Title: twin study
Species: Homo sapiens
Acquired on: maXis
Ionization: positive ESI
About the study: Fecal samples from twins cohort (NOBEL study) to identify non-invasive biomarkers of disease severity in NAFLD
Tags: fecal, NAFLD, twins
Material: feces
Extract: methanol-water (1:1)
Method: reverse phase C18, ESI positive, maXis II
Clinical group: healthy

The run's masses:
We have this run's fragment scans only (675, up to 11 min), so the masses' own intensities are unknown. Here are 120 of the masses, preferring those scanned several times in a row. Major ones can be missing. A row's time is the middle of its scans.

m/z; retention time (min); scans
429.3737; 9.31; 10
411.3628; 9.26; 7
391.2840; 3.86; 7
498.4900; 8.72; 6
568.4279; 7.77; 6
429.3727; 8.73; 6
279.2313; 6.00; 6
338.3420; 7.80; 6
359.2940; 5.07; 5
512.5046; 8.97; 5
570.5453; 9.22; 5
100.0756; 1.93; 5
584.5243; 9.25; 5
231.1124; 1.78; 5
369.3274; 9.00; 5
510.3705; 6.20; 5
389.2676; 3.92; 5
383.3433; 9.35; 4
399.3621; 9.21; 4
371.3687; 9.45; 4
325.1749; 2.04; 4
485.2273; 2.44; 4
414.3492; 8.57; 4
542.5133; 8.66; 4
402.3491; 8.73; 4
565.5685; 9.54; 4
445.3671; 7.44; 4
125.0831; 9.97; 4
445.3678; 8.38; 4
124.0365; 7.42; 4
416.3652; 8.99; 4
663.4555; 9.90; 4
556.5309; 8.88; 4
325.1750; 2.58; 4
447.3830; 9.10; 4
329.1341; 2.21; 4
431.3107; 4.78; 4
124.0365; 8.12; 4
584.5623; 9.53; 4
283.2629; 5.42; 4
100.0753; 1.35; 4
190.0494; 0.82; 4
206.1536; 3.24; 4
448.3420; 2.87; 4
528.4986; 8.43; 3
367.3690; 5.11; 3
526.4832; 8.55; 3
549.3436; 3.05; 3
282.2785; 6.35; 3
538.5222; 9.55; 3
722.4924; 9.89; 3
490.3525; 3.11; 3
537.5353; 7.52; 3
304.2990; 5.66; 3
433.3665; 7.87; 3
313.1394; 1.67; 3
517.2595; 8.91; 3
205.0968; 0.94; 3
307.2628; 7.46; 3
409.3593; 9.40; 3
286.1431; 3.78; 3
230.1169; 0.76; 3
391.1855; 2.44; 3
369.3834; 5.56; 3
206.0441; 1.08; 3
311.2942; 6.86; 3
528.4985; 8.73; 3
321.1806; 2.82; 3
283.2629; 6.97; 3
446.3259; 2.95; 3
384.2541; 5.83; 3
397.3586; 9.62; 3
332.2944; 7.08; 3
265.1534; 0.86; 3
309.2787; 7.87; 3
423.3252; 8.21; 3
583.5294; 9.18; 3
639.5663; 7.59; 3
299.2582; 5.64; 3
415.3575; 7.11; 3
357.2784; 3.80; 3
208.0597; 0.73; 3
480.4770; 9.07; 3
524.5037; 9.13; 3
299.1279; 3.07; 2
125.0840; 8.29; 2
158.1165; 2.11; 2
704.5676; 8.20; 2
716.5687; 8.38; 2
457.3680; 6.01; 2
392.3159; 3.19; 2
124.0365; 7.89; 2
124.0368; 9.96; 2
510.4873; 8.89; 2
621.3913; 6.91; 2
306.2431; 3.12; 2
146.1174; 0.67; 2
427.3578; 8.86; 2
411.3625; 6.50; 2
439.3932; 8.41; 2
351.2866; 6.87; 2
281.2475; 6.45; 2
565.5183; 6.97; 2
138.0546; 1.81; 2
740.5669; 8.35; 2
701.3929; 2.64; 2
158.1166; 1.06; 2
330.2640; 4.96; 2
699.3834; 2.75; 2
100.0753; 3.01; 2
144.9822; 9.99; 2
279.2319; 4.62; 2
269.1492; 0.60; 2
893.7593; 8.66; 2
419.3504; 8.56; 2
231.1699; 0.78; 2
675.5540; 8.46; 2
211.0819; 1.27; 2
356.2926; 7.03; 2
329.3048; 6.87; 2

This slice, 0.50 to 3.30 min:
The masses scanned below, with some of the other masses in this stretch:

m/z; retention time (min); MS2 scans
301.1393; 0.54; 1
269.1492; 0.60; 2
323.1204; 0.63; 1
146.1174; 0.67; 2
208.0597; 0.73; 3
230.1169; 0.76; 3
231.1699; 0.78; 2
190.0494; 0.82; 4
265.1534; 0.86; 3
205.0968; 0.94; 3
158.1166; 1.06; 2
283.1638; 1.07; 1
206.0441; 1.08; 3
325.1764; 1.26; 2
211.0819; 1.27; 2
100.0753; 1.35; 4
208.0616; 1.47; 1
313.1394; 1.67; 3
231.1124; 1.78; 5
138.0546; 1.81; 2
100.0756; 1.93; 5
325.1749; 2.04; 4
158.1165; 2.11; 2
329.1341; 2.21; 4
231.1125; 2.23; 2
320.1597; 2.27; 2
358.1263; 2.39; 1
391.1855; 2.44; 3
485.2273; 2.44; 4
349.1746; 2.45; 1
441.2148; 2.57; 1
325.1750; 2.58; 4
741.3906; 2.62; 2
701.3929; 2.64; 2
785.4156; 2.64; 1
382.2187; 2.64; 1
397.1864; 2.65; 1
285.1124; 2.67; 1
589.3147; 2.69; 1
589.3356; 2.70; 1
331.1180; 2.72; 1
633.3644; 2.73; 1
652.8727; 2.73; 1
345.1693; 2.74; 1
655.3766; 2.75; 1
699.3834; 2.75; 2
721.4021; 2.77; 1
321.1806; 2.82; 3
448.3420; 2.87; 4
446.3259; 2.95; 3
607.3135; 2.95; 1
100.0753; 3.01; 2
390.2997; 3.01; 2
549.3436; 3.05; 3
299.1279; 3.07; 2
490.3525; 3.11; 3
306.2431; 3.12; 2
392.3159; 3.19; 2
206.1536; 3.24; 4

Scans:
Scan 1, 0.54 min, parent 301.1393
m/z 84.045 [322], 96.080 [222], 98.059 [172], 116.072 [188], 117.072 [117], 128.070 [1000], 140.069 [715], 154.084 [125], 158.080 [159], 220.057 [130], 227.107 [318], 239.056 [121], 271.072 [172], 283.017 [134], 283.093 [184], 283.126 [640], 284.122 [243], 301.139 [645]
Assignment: Likely formula C13H20N2O6 ([M+H]+, ion C13H21N2O6+).

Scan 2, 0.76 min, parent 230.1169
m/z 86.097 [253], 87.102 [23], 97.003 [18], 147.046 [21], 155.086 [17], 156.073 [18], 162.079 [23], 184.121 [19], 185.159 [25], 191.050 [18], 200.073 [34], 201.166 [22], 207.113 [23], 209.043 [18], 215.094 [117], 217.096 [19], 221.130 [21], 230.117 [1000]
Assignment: Ion formula probably C14H16NO2+. This scan alone may not settle the call.

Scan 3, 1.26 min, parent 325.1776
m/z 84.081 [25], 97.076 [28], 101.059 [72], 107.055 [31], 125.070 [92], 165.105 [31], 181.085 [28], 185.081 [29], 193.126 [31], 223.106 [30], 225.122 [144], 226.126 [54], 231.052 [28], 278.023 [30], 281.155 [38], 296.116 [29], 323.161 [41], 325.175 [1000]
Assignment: Fragments with one fitting formula: 97.076 C5H9N2+, 84.081 C5H10N+. No formula scored well. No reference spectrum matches.

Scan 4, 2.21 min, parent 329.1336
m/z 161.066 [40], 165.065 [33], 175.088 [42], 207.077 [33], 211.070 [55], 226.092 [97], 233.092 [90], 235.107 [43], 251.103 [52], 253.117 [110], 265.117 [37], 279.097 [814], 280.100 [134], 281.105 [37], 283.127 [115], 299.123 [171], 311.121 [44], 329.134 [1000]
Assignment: Likely formula C14H20N2O7 ([M+H]+, ion C14H21N2O7+).
Chance of each structure for C14H20N2O7 [M+H]+: CC=C(NC1=C(OC)C(=NCC(=O)O)CC(O)(CO)C1)C(=O)O (21%); COC1=C(NC(C(=O)O)C(C)O)C=C(CO)CC1=NCC(=O)O (in silico) (7%); not listed (72%)
Fragment ions: 165.065 C8H9N2O2+; 211.070 C9H11N2O4+; 226.092 C7H16NO7+; 233.092 C12H13N2O3+; 235.107 C12H15N2O3+ loss of C2H6O4; 251.103 C12H15N2O4+ loss of C2H6O3; 253.117 C12H17N2O4+ loss of C2H4O3; 265.117 C13H17N2O4+ loss of CH2O2 + H2O; 279.097 C13H15N2O5+; 283.127 C13H19N2O5+ loss of CH2O2; 299.123 C13H19N2O6+ loss of CH2O; 329.134 C14H21N2O7+ precursor

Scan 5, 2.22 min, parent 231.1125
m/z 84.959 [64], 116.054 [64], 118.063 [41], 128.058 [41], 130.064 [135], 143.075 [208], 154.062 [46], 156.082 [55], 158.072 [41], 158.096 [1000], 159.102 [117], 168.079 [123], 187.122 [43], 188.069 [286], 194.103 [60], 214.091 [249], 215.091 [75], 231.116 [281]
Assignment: [M+H]+ of C13H14N2O2; best candidate, uncertain: Tetrahydroharman-3-carboxylic acid, CC1NC(C(=O)O)Cc2c1[nH]c1ccccc21. This scan alone may not settle the call.
Chance of each structure for C13H14N2O2 [M+H]+: Tetrahydroharman-3-carboxylic acid, CC1NC(C(=O)O)Cc2c1[nH]c1ccccc21 (70%); not listed (30%)
Fragment ions: 130.064 C9H8N+; 158.096 C11H12N+ loss of C2H3NO2; 188.069 C11H10NO2+ loss of C2H5N

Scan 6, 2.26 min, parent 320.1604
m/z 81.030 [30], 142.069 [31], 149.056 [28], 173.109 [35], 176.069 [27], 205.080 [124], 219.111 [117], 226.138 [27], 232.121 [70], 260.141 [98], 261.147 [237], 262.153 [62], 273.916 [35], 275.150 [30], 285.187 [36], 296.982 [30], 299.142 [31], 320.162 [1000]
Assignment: Losses from the precursor: C2H4O2 to 260.141. No formula scored well. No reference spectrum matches.

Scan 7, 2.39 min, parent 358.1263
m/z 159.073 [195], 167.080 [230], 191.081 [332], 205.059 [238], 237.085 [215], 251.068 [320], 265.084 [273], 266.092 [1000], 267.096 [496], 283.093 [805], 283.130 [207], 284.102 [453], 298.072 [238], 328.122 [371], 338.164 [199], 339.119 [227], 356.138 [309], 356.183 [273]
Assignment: Losses from the precursor: C2H5NO2 to 283.093. No formula scored well. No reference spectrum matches.

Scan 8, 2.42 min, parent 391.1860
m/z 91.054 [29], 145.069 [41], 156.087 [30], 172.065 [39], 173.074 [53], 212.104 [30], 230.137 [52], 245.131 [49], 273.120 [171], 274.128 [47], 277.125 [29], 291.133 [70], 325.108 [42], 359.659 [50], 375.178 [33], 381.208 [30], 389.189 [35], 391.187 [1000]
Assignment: Fragments with one fitting formula: 91.054 C7H7+. No formula scored well. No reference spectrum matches.

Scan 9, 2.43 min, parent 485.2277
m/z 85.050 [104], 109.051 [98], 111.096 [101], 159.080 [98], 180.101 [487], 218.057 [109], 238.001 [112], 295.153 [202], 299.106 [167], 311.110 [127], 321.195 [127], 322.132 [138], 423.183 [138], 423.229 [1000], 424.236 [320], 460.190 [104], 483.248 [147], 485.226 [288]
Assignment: No formula scored well. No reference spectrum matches.

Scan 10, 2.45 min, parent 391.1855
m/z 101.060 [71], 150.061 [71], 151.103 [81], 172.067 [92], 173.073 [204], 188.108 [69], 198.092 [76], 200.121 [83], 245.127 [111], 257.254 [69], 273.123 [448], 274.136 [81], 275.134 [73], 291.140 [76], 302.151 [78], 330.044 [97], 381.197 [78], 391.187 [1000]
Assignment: Losses from the precursor: C6H10O4 to 245.127, C8H13NO5 to 188.108. Fragments with one fitting formula: 101.060 C5H9O2+. No formula scored well. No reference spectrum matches.

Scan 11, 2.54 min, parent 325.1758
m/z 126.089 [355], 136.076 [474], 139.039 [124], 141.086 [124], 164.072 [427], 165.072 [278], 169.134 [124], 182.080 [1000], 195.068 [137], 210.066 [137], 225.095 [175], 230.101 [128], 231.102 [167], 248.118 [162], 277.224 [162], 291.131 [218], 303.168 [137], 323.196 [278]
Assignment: Ion formula probably C16H25N2O5+. This scan alone may not settle the call.

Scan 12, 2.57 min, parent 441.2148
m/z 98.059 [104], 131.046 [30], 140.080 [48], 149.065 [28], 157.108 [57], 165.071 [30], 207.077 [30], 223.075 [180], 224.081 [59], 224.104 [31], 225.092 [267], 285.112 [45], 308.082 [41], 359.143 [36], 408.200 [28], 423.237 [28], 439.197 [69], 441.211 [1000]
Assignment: Fragments with one fitting formula: 165.071 C13H9+, 157.108 C6H13N4O+. No formula scored well. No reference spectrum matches.

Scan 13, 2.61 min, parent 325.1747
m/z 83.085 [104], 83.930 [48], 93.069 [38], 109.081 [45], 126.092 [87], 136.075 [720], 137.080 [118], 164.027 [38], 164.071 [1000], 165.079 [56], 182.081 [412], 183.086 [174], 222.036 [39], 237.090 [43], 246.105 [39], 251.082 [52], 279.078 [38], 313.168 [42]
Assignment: Ion formula probably C16H25N2O5+. This scan alone may not settle the call.
Fragment ions: 83.085 C6H11+; 126.092 C7H12NO+; 136.075 C8H10NO+; 164.071 C9H10NO2+; 182.081 C9H12NO3+

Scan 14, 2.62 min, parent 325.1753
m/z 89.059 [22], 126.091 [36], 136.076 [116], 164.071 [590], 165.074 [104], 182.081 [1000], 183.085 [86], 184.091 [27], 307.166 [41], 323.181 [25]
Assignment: Ion formula probably C16H25N2O5+. This scan alone may not settle the call.
Fragment ions: 136.076 C8H10NO+; 164.071 C9H10NO2+; 182.081 C9H12NO3+; 307.166 C16H23N2O4+ loss of H2O

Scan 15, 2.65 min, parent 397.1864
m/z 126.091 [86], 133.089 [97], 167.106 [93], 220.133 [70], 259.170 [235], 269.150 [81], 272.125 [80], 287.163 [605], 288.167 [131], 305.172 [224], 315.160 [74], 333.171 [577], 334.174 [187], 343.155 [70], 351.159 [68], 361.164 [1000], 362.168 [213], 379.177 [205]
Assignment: Likely formula C20H28O8 ([M+H]+, ion C20H29O8+).
Fragment ions: 167.106 C10H15O2+; 259.170 C17H23O2+; 287.163 C18H23O3+; 315.160 C19H23O4+; 333.171 C19H25O5+ loss of CH2O2 + H2O; 343.155 C20H23O5+ loss of 3 H2O; 361.164 C20H25O6+ loss of 2 H2O; 379.177 C20H27O7+ loss of H2O

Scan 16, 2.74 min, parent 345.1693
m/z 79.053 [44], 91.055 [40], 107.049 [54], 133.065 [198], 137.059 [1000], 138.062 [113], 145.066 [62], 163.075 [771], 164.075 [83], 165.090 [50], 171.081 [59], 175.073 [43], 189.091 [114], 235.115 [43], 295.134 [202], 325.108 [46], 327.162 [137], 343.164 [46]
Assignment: The ion is C20H25O5+.
Fragment ions: 91.055 C7H7+; 107.049 C7H7O+; 133.065 C9H9O+; 137.059 C8H9O2+; 163.075 C10H11O2+; 171.081 C12H11O+; 189.091 C12H13O2+; 295.134 C19H19O3+

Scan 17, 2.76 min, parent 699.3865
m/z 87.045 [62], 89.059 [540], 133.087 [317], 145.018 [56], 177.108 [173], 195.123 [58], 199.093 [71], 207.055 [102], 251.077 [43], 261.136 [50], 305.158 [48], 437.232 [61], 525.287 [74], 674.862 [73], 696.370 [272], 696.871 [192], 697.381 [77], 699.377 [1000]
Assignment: Fragments with one fitting formula: 89.059 C4H9O2+, 87.045 C4H7O2+. No formula scored well. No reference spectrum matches.

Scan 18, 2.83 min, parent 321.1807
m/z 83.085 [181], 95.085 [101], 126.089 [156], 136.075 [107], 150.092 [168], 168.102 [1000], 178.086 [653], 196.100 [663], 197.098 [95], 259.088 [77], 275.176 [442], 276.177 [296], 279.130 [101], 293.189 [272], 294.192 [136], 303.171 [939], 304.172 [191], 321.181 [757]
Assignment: Likely formula C17H24N2O4 ([M+H]+, ion C17H25N2O4+).
Fragment ions: 83.085 C6H11+; 95.085 C7H11+; 136.075 C8H10NO+; 150.092 C9H12NO+; 168.102 C9H14NO2+; 178.086 C10H12NO2+; 275.176 C16H23N2O2+ loss of CH2O2; 303.171 C17H23N2O3+ loss of H2O; 321.181 C17H25N2O4+ precursor

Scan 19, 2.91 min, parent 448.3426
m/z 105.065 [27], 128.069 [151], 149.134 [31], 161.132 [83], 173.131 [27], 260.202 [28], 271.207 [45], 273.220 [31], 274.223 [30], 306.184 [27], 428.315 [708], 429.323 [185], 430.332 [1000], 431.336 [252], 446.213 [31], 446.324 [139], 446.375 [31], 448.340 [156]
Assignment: The ion is C27H46NO4+.

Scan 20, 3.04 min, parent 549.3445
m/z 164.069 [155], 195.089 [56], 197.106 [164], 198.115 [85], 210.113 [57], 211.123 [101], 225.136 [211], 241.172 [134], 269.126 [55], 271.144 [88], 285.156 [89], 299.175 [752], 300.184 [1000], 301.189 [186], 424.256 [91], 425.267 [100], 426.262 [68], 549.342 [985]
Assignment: Likely formula C32H44N4O4 ([M+H]+, ion C32H45N4O4+). This scan alone may not settle the call.
Fragment ions: 164.069 C7H8N4O+•; 210.113 C11H16NO3+; 211.123 C14H15N2+; 271.144 C16H19N2O2+; 285.156 C12H21N4O4+; 299.175 C18H23N2O2+; 300.184 C18H24N2O2+•; 425.267 C27H37O4+; 426.262 C26H36NO4+; 549.342 C32H45N4O4+ precursor

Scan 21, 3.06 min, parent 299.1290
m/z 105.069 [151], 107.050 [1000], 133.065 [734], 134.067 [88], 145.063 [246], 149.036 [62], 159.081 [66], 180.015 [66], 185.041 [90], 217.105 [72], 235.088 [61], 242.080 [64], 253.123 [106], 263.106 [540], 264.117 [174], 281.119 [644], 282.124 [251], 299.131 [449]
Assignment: Likely Enterolactone, O=C1OCC(Cc2cccc(O)c2)C1Cc1cccc(O)c1 (C18H18O4, [M+H]+).
Chance of each structure for C18H18O4 [M+H]+: Enterolactone, O=C1OCC(Cc2cccc(O)c2)C1Cc1cccc(O)c1 (80%); 4,5-bis[(3-hydroxyphenyl)methyl]oxolan-3-one, O=C1COC(Cc2cccc(O)c2)C1Cc1cccc(O)c1 (4%); not listed (16%)
Fragment ions: 107.050 C7H7O+ (piece *Cc1cccc(O)c1); 133.065 C9H9O+; 159.081 C11H11O+; 253.123 C17H17O2+ loss of CH2O2; 263.106 C18H15O2+ loss of 2 H2O; 281.119 C18H17O3+ loss of H2O; 299.131 C18H19O4+ precursor

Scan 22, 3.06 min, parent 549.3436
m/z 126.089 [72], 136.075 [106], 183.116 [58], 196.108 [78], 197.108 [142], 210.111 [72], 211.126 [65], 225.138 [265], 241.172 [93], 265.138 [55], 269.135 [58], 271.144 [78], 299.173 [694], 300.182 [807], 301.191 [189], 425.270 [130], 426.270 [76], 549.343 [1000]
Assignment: Likely formula C32H44N4O4 ([M+H]+, ion C32H45N4O4+). Class: Tetrapyrroles and derivatives. This scan alone may not settle the call.
Fragment ions: 136.075 C8H10NO+; 183.116 C14H15+; 196.108 C9H14N3O2+; 197.108 C13H13N2+; 210.111 C11H16NO3+; 225.138 C15H17N2+; 271.144 C16H19N2O2+; 299.173 C18H23N2O2+; 300.182 C18H24N2O2+•; 301.191 C18H25N2O2+; 425.270 C27H37O4+; 549.343 C32H45N4O4+ precursor

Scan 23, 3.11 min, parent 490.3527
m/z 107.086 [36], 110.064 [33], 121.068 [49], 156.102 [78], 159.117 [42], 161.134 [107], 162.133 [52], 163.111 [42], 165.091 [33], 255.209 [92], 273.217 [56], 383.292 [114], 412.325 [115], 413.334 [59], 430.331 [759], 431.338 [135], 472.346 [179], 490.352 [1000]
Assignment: Likely formula C29H47NO5 ([M+H]+, ion C29H48NO5+).
Chance of each structure for C29H47NO5 [M+H]+: CC(=O)OC1CC(CO)CNC12OC1CC3C4CCC5CC(O)CCC5(C)C4CCC3(C)C1C2C (in silico) (15%); CC(=O)OC1CCC2(C)C(CCC3C2CCC2(C)C3CC3OC4(NCC(CO)CC4O)C(C)C32)C1 (in silico) (3%); not listed (82%)
Fragment ions: 107.086 C8H11+; 156.102 C8H14NO2+; 159.117 C12H15+; 163.111 C11H15O+; 165.091 C10H13O2+; 255.209 C19H27+; 383.292 C26H39O2+; 430.331 C27H44NO3+ loss of C2H4O2; 431.338 C27H45NO3+•; 490.352 C29H48NO5+ precursor

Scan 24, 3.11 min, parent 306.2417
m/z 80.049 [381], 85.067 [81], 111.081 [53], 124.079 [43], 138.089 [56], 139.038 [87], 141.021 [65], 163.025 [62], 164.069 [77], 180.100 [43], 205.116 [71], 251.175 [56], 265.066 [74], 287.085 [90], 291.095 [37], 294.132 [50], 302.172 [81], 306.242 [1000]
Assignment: Ion formula probably C19H32NO2+.

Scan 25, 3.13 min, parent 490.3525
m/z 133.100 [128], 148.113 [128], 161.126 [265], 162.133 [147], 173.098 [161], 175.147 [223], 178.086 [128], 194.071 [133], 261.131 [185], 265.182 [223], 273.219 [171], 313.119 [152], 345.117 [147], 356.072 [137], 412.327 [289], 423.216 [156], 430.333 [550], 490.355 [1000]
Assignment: Ion formula probably C29H48NO5+.

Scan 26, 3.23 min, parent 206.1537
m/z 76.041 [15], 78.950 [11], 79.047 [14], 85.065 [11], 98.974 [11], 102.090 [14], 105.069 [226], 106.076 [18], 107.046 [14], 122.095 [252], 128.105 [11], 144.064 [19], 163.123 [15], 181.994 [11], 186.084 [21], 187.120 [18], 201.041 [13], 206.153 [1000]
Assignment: The ion is C13H20NO+. This scan alone may not settle the call.

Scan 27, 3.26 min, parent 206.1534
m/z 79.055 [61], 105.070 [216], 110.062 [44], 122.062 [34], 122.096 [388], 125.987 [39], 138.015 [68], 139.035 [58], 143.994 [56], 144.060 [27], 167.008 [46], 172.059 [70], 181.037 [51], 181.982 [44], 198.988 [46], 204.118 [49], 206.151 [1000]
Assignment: Fragments with one fitting formula: 122.096 C8H12N+, 105.070 C8H9+, 79.055 C6H7+. Candidate ion formulas, none certain: C13H20NO+ 0.36. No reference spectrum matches.

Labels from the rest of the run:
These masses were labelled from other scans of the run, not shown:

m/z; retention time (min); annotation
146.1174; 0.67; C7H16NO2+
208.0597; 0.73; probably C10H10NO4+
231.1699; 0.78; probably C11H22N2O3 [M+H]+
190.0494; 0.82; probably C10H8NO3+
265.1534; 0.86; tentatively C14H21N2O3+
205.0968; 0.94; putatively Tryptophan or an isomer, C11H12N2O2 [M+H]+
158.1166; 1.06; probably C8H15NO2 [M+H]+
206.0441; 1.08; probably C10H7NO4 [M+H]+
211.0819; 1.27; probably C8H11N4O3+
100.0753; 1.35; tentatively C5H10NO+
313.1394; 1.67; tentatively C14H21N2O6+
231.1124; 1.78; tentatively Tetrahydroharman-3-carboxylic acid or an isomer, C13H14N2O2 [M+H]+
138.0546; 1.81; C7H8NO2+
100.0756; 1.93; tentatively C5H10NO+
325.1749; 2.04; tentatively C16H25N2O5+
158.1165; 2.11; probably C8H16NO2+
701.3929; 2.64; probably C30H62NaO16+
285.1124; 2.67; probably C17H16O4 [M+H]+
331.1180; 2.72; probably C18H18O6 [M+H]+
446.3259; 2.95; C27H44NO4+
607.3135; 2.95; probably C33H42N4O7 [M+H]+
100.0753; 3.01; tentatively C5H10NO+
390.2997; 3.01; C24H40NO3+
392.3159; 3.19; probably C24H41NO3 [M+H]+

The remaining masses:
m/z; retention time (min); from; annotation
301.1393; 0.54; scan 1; probably C13H20N2O6 [M+H]+
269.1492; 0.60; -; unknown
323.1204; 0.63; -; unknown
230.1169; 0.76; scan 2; tentatively C14H16NO2+
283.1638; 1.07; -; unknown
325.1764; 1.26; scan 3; unknown
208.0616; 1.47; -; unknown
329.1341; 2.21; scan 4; probably C14H20N2O7 [M+H]+
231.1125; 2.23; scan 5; tentatively Tetrahydroharman-3-carboxylic acid, C13H14N2O2 [M+H]+
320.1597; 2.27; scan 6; unknown
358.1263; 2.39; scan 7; unknown
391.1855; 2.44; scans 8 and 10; unknown
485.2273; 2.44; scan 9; unknown
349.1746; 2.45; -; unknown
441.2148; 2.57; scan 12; unknown
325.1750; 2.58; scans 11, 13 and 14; tentatively C16H25N2O5+
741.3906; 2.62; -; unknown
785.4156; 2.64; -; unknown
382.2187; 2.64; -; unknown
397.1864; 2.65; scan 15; probably C20H28O8 [M+H]+
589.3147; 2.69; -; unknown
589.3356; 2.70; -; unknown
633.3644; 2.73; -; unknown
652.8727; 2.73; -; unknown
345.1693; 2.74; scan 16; C20H25O5+
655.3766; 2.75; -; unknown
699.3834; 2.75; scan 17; unknown
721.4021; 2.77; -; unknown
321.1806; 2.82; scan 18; probably C17H24N2O4 [M+H]+
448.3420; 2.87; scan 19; probably C27H46NO4+
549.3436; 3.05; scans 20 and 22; probably C32H44N4O4 [M+H]+
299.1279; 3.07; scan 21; likely Enterolactone, C18H18O4 [M+H]+
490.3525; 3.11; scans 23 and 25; probably C29H47NO5 [M+H]+
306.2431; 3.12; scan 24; tentatively C19H32NO2+
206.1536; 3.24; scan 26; probably C13H20NO+